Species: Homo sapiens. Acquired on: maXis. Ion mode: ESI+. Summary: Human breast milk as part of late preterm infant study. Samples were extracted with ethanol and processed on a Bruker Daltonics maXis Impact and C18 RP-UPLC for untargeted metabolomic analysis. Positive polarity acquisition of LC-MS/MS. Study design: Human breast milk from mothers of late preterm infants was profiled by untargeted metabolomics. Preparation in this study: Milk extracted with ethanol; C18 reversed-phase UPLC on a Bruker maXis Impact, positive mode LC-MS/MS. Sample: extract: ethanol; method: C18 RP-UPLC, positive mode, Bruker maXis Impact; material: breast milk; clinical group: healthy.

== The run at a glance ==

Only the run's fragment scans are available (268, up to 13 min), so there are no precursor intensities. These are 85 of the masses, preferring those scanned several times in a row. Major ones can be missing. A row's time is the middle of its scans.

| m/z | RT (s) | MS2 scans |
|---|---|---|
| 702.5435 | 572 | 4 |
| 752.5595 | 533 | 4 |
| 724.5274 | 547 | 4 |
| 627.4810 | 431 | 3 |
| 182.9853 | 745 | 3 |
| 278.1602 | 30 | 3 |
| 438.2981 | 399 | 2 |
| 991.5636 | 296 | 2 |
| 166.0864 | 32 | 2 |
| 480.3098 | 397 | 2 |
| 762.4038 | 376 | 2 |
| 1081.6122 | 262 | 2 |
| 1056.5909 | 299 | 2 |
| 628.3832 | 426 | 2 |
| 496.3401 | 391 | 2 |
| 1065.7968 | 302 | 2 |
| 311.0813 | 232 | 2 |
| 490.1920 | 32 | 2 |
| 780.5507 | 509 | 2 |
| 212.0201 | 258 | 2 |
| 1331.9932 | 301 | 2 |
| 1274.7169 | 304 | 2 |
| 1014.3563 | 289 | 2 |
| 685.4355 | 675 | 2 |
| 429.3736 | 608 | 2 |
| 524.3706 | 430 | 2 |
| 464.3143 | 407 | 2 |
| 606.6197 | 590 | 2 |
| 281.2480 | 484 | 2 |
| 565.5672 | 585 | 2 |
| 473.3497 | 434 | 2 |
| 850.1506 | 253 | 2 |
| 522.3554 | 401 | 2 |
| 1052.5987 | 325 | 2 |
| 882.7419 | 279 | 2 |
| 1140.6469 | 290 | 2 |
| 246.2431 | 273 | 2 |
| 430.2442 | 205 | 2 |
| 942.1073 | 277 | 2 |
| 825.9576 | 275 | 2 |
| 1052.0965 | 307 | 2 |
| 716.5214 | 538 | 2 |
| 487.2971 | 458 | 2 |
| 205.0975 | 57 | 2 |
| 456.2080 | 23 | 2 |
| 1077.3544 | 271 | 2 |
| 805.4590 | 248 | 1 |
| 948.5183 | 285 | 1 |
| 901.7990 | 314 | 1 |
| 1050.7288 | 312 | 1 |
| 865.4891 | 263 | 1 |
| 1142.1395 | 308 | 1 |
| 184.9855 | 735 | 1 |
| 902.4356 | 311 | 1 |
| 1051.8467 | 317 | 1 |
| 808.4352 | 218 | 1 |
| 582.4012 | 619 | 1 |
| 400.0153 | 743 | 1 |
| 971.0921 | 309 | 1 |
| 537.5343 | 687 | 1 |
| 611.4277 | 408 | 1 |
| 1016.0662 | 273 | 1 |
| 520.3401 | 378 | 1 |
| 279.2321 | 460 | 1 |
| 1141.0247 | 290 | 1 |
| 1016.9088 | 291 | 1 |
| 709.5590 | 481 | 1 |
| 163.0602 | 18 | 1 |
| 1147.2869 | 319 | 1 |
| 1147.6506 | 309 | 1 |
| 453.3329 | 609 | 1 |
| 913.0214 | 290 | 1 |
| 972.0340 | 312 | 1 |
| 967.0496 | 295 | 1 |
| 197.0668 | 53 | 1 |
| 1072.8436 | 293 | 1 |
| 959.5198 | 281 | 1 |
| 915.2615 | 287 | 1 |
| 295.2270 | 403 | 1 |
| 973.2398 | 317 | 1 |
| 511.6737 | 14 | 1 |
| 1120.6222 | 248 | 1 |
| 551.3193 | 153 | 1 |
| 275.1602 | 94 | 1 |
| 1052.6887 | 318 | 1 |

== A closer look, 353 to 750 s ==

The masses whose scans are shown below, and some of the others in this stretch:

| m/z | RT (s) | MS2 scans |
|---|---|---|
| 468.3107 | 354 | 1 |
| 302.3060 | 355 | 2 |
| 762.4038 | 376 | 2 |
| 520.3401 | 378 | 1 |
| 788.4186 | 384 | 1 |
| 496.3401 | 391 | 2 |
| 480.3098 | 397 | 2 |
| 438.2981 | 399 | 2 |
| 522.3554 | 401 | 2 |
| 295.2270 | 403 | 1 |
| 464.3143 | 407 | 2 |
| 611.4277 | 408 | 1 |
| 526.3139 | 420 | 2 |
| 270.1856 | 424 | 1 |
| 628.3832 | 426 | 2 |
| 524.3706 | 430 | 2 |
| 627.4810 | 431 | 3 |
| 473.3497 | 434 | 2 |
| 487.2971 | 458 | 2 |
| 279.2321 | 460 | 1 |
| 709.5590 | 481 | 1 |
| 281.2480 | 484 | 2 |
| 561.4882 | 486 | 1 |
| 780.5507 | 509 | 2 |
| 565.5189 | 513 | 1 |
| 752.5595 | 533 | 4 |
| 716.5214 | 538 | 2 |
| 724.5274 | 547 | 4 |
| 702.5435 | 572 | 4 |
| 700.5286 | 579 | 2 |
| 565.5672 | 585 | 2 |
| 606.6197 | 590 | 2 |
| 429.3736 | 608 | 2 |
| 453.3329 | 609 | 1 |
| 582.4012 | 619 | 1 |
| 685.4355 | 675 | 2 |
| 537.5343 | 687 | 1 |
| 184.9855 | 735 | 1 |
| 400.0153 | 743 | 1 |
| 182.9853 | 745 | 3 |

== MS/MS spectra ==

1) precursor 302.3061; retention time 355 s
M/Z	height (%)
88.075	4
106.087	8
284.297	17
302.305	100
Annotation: Ion formula C18H40NO2+; adduct and structure open.

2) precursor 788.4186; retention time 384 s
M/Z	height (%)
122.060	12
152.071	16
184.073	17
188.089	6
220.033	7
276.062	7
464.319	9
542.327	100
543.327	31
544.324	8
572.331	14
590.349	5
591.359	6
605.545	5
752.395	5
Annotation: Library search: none. No confident formula. Fragments with one fitting formula: 152.071 C8H10NO2+, 122.060 C7H8NO+.

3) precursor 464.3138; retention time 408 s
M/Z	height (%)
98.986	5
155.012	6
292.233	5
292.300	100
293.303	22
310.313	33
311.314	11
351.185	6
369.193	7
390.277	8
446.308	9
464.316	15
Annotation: C23H47NO6P+; most likely C23H46NO6P as [M+H]+. No structure assigned. (p = 0.92). Class: Glycerophospholipids. A better scan would help confirm this.
Chance of each structure for C23H46NO6P [M+H]+:
- CCCCCC=CCC=CCCCCCCCCNCCOP(=O)(O)OCC(O)CO (in silico) (12%)
- not listed (88%)
Fragment ions:
- m/z 464.316 C23H47NO6P+ (precursor)
- m/z 390.277 C20H41NO4P+
- m/z 292.300 C20H38N+

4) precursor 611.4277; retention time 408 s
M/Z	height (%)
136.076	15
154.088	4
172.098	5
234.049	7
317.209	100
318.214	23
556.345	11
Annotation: Tentative composition C36H60NaO6+. Another ion of the same compound would help confirm this. (p = 0.57).
Fragment ions:
- m/z 317.209 C18H30NaO3+

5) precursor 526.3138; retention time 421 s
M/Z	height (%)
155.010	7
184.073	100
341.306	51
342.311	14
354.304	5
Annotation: Tentatively the lipid LPS 18:0 (C24H48NO9P, [M+H]+). (p = 0.57).
Fragment ions:
- m/z 341.306 C21H41O3+
- m/z 184.073 C5H15NO4P+
- m/z 155.010 C3H8O5P+

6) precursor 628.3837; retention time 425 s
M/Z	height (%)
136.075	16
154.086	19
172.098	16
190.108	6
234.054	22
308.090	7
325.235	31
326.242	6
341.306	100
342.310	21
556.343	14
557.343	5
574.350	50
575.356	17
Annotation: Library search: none. No confident formula. Mass differences fit 3 H2O to 574.350. Fragments with one fitting formula: 172.098 C8H14NO3+.

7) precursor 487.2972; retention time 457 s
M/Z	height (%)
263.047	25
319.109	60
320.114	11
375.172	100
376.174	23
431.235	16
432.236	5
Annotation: [M+H]+ of C29H43O4P; best candidate, uncertain: CC(C)(C)c1cc2c(c(C(C)(C)C)c1)OP(=O)(O)Oc1c(cc(C(C)(C)C)cc1C(C)(C)C)C2. (p = 0.53). Class: Organic phosphoric acids and derivatives.
Chance of each structure for C29H43O4P [M+H]+:
- CC(C)(C)c1cc2c(c(C(C)(C)C)c1)OP(=O)(O)Oc1c(cc(C(C)(C)C)cc1C(C)(C)C)C2 (53%)
- CC(C)(C)c1ccc2c(C(C)(C)C)c1Cc1c(C(C)(C)C)ccc(c1C(C)(C)C)OP(=O)(O)O2 (4%)
- COP1(=O)Oc2c(cc(C(C)(C)C)cc2C(C)(C)C)-c2cc(C(C)(C)C)cc(C(C)(C)C)c2O1 (4%)
- CC(C)(C)c1cc2c(c(C(C)(C)C)c1)Cc1c(cc(C(C)(C)C)cc1C(C)(C)C)OP(=O)(O)O2 (4%)
- not listed (35%)
Fragment ions:
- m/z 431.235 C25H36O4P+
- m/z 375.172 C21H28O4P+
- m/z 319.109 C17H20O4P+
- m/z 263.047 C13H12O4P+

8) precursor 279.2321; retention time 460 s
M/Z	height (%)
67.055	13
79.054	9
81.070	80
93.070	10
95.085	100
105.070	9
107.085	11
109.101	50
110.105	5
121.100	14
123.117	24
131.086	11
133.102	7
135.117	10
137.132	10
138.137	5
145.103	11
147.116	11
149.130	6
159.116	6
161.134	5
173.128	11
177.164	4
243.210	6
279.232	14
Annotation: FA 18:3, C18H30O2, [M+H]+ (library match).
Fragment ions:
- m/z 279.232 C18H31O2+ (precursor)
- m/z 243.210 C18H27+
- m/z 177.164 C13H21+
- m/z 147.116 C11H15+
- m/z 137.132 C10H17+
- m/z 135.117 C10H15+
- m/z 133.102 C10H13+
- m/z 131.086 C10H11+
- m/z 123.117 C9H15+
- m/z 109.101 C8H13+
- m/z 107.085 C8H11+
- m/z 105.070 C8H9+
- m/z 95.085 C7H11+
- m/z 93.070 C7H9+
- m/z 81.070 C6H9+
- m/z 79.054 C6H7+
- m/z 67.055 C5H7+

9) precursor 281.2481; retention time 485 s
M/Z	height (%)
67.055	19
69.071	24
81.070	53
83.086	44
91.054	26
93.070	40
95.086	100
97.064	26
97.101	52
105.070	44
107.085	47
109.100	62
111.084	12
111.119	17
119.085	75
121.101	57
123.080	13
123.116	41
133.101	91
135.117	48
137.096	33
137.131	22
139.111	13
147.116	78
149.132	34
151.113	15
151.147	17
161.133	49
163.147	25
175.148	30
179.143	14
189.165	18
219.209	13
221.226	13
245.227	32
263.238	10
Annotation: Ion formula C18H33O2+; adduct and structure open. (p = 1.00). Class: Fatty Acyls.
Fragment ions:
- m/z 263.238 C18H31O+
- m/z 245.227 C18H29+
- m/z 221.226 C16H29+
- m/z 179.143 C12H19O+
- m/z 163.147 C12H19+
- m/z 151.147 C11H19+
- m/z 149.132 C11H17+
- m/z 147.116 C11H15+
- m/z 139.111 C9H15O+
- m/z 137.096 C9H13O+
- m/z 135.117 C10H15+
- m/z 133.101 C10H13+
- m/z 123.080 C8H11O+
- m/z 121.101 C9H13+
- m/z 119.085 C9H11+
- m/z 109.100 C8H13+
- m/z 107.085 C8H11+
- m/z 105.070 C8H9+
- m/z 97.101 C7H13+
- m/z 97.064 C6H9O+
- m/z 95.086 C7H11+
- m/z 93.070 C7H9+
- m/z 91.054 C7H7+
- m/z 83.086 C6H11+
- m/z 81.070 C6H9+
- m/z 67.055 C5H7+

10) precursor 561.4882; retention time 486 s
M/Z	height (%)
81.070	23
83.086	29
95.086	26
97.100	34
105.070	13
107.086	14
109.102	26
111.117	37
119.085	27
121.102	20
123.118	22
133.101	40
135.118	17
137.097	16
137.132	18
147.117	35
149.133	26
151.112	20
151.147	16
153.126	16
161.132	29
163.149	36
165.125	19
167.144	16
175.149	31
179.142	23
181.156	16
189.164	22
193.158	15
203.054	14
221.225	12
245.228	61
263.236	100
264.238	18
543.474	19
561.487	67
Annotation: Ion formula C36H65O4+; adduct and structure open. (p = 1.00). Class: Fatty Acyls.
Fragment ions:
- m/z 561.487 C36H65O4+ (precursor)
- m/z 263.236 C18H31O+
- m/z 245.228 C18H29+
- m/z 193.158 C13H21O+
- m/z 189.164 C14H21+
- m/z 179.142 C12H19O+
- m/z 175.149 C13H19+
- m/z 167.144 C11H19O+
- m/z 163.149 C12H19+
- m/z 161.132 C12H17+
- m/z 151.147 C11H19+
- m/z 151.112 C10H15O+
- m/z 149.133 C11H17+
- m/z 147.117 C11H15+
- m/z 137.132 C10H17+
- m/z 137.097 C9H13O+
- m/z 133.101 C10H13+
- m/z 121.102 C9H13+
- m/z 119.085 C9H11+
- m/z 111.117 C8H15+
- m/z 109.102 C8H13+
- m/z 107.086 C8H11+
- m/z 105.070 C8H9+
- m/z 95.086 C7H11+
- m/z 83.086 C6H11+
- m/z 81.070 C6H9+

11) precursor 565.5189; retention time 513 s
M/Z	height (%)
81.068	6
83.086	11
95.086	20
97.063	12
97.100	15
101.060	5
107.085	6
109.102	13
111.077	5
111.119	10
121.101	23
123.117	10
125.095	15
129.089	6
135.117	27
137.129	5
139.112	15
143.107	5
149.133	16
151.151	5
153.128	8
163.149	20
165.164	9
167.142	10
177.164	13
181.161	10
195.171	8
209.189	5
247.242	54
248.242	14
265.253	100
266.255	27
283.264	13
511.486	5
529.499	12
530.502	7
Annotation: Ion formula C36H69O4+; adduct and structure open. (p = 1.00). Class: Fatty Acyls.
Fragment ions:
- m/z 529.499 C36H65O2+
- m/z 511.486 C36H63O+
- m/z 283.264 C18H35O2+
- m/z 265.253 C18H33O+
- m/z 247.242 C18H31+
- m/z 177.164 C13H21+
- m/z 165.164 C12H21+
- m/z 163.149 C12H19+
- m/z 153.128 C10H17O+
- m/z 149.133 C11H17+
- m/z 143.107 C8H15O2+
- m/z 139.112 C9H15O+
- m/z 135.117 C10H15+
- m/z 123.117 C9H15+
- m/z 121.101 C9H13+
- m/z 109.102 C8H13+
- m/z 107.085 C8H11+
- m/z 101.060 C5H9O2+
- m/z 95.086 C7H11+
- m/z 83.086 C6H11+

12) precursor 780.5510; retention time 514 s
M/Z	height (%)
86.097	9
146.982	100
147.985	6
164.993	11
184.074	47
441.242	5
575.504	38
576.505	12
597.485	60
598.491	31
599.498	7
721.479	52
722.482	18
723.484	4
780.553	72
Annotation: Tentatively the lipid PC 34:2 (C42H80NO8P, [M+Na]+). (p = 0.61).
Fragment ions:
- m/z 780.553 C42H80NNaO8P+ (precursor)
- m/z 721.479 C39H71NaO8P+
- m/z 598.491 C33H70NNaO4P+
- m/z 441.242 C23H38O6P+
- m/z 164.993 C2H7NaO5P+
- m/z 146.982 C2H5NaO4P+
- m/z 86.097 C5H12N+

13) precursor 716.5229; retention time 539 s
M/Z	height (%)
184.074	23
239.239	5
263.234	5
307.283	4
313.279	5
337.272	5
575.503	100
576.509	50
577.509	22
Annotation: Ion formula C39H75NO8P+; adduct and structure open. (p = 1.00).
Fragment ions:
- m/z 575.503 C37H67O4+
- m/z 184.074 C5H15NO4P+

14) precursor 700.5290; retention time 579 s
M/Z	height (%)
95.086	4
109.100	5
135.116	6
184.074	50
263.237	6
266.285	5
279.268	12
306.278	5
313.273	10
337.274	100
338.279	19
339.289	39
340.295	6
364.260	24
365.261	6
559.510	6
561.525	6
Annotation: Ion formula C39H75NO7P+; adduct and structure open. (p = 1.00). Class: Glycerophospholipids.
Fragment ions:
- m/z 561.525 C37H69O3+
- m/z 559.510 C37H67O3+
- m/z 364.260 C18H39NO4P+
- m/z 339.289 C21H39O3+
- m/z 337.274 C21H37O3+
- m/z 313.273 C19H37O3+
- m/z 306.278 C20H36NO+
- m/z 279.268 C19H35O+
- m/z 266.285 C18H36N+
- m/z 263.237 C18H31O+
- m/z 184.074 C5H15NO4P+
- m/z 135.116 C10H15+
- m/z 95.086 C7H11+

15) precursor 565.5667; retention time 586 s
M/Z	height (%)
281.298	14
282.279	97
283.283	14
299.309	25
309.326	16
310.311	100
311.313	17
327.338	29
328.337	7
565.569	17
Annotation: Likely N-[2-(hexadecanoylamino)ethyl]octadecanamide, CCCCCCCCCCCCCCCCCC(=O)NCCNC(=O)CCCCCCCCCCCCCCC or a close isomer (C36H72N2O2, [M+H]+). (p = 0.73). Class: Fatty Acyls.
Fragment ions:
- m/z 565.569 C36H73N2O2+ (precursor)
- m/z 327.338 C20H43N2O+
- m/z 310.311 C20H40NO+
- m/z 309.326 C20H41N2+
- m/z 282.279 C18H36NO+

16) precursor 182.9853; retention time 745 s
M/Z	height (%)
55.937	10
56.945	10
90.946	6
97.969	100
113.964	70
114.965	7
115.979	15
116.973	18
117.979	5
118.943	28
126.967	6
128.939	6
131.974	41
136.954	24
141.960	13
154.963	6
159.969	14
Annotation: Reads as inorganic or metal-containing ion. (p = 0.80)

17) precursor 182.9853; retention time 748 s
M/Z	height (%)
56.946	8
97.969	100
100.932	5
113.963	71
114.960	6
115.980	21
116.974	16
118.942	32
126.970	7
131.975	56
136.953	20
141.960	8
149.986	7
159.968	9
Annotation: Reads as inorganic or metal-containing ion. (p = 0.80)

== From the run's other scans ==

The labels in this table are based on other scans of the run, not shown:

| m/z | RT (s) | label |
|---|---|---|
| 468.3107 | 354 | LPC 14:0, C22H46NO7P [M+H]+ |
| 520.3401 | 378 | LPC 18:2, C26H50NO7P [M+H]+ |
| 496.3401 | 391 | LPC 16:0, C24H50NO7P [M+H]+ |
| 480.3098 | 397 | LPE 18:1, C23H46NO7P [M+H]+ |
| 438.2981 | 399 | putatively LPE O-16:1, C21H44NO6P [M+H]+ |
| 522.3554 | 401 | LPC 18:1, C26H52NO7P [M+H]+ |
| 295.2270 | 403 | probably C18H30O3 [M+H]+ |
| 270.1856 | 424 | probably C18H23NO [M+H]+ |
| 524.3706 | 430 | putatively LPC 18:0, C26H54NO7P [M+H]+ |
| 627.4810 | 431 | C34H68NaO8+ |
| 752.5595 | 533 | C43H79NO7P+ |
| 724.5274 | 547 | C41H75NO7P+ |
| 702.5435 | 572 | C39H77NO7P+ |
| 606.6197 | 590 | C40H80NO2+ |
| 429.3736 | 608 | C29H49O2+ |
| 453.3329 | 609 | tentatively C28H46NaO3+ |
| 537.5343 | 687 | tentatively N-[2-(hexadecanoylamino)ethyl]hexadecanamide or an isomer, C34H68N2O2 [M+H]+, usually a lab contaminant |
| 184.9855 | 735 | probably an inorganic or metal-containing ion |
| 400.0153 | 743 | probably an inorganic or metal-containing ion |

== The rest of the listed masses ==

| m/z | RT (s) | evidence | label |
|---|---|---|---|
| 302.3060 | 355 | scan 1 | probably C18H40NO2+ |
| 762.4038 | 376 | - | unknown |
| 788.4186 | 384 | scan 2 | unknown |
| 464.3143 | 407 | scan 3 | probably C23H46NO6P [M+H]+ |
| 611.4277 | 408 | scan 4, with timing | probably [2M+Na]+ of the molecule that gives 295.2270 (C18H30O3) |
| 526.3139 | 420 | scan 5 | tentatively LPS 18:0, C24H48NO9P [M+H]+ |
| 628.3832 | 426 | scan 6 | unknown |
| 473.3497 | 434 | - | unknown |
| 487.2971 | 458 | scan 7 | tentatively CC(C)(C)c1cc2c(c(C(C)(C)C)c1)OP(=O)(O)Oc1c(cc(C(C)(C)C)cc1C(C)(C)C)C2, C29H43O4P [M+H]+, usually a lab contaminant |
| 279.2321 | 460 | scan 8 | putatively FA 18:3, C18H30O2 [M+H]+ |
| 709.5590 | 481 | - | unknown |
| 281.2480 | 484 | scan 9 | C18H33O2+ |
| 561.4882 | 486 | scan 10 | C36H65O4+ |
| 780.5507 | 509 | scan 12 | tentatively PC 34:2, C42H80NO8P [M+Na]+ |
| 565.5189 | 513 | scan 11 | C36H69O4+ |
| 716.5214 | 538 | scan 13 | C39H75NO8P+ |
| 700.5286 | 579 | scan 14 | C39H75NO7P+ |
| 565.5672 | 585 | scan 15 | likely N-[2-(hexadecanoylamino)ethyl]octadecanamide or an isomer, C36H72N2O2 [M+H]+, usually a lab contaminant |
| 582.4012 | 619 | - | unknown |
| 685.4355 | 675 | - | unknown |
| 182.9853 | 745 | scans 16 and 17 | probably an inorganic or metal-containing ion |

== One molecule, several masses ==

- At 403 s, 2 masses probably come from one molecule, C18H30O3: 295.2270 [M+H]+ and 611.4277 [2M+Na]+.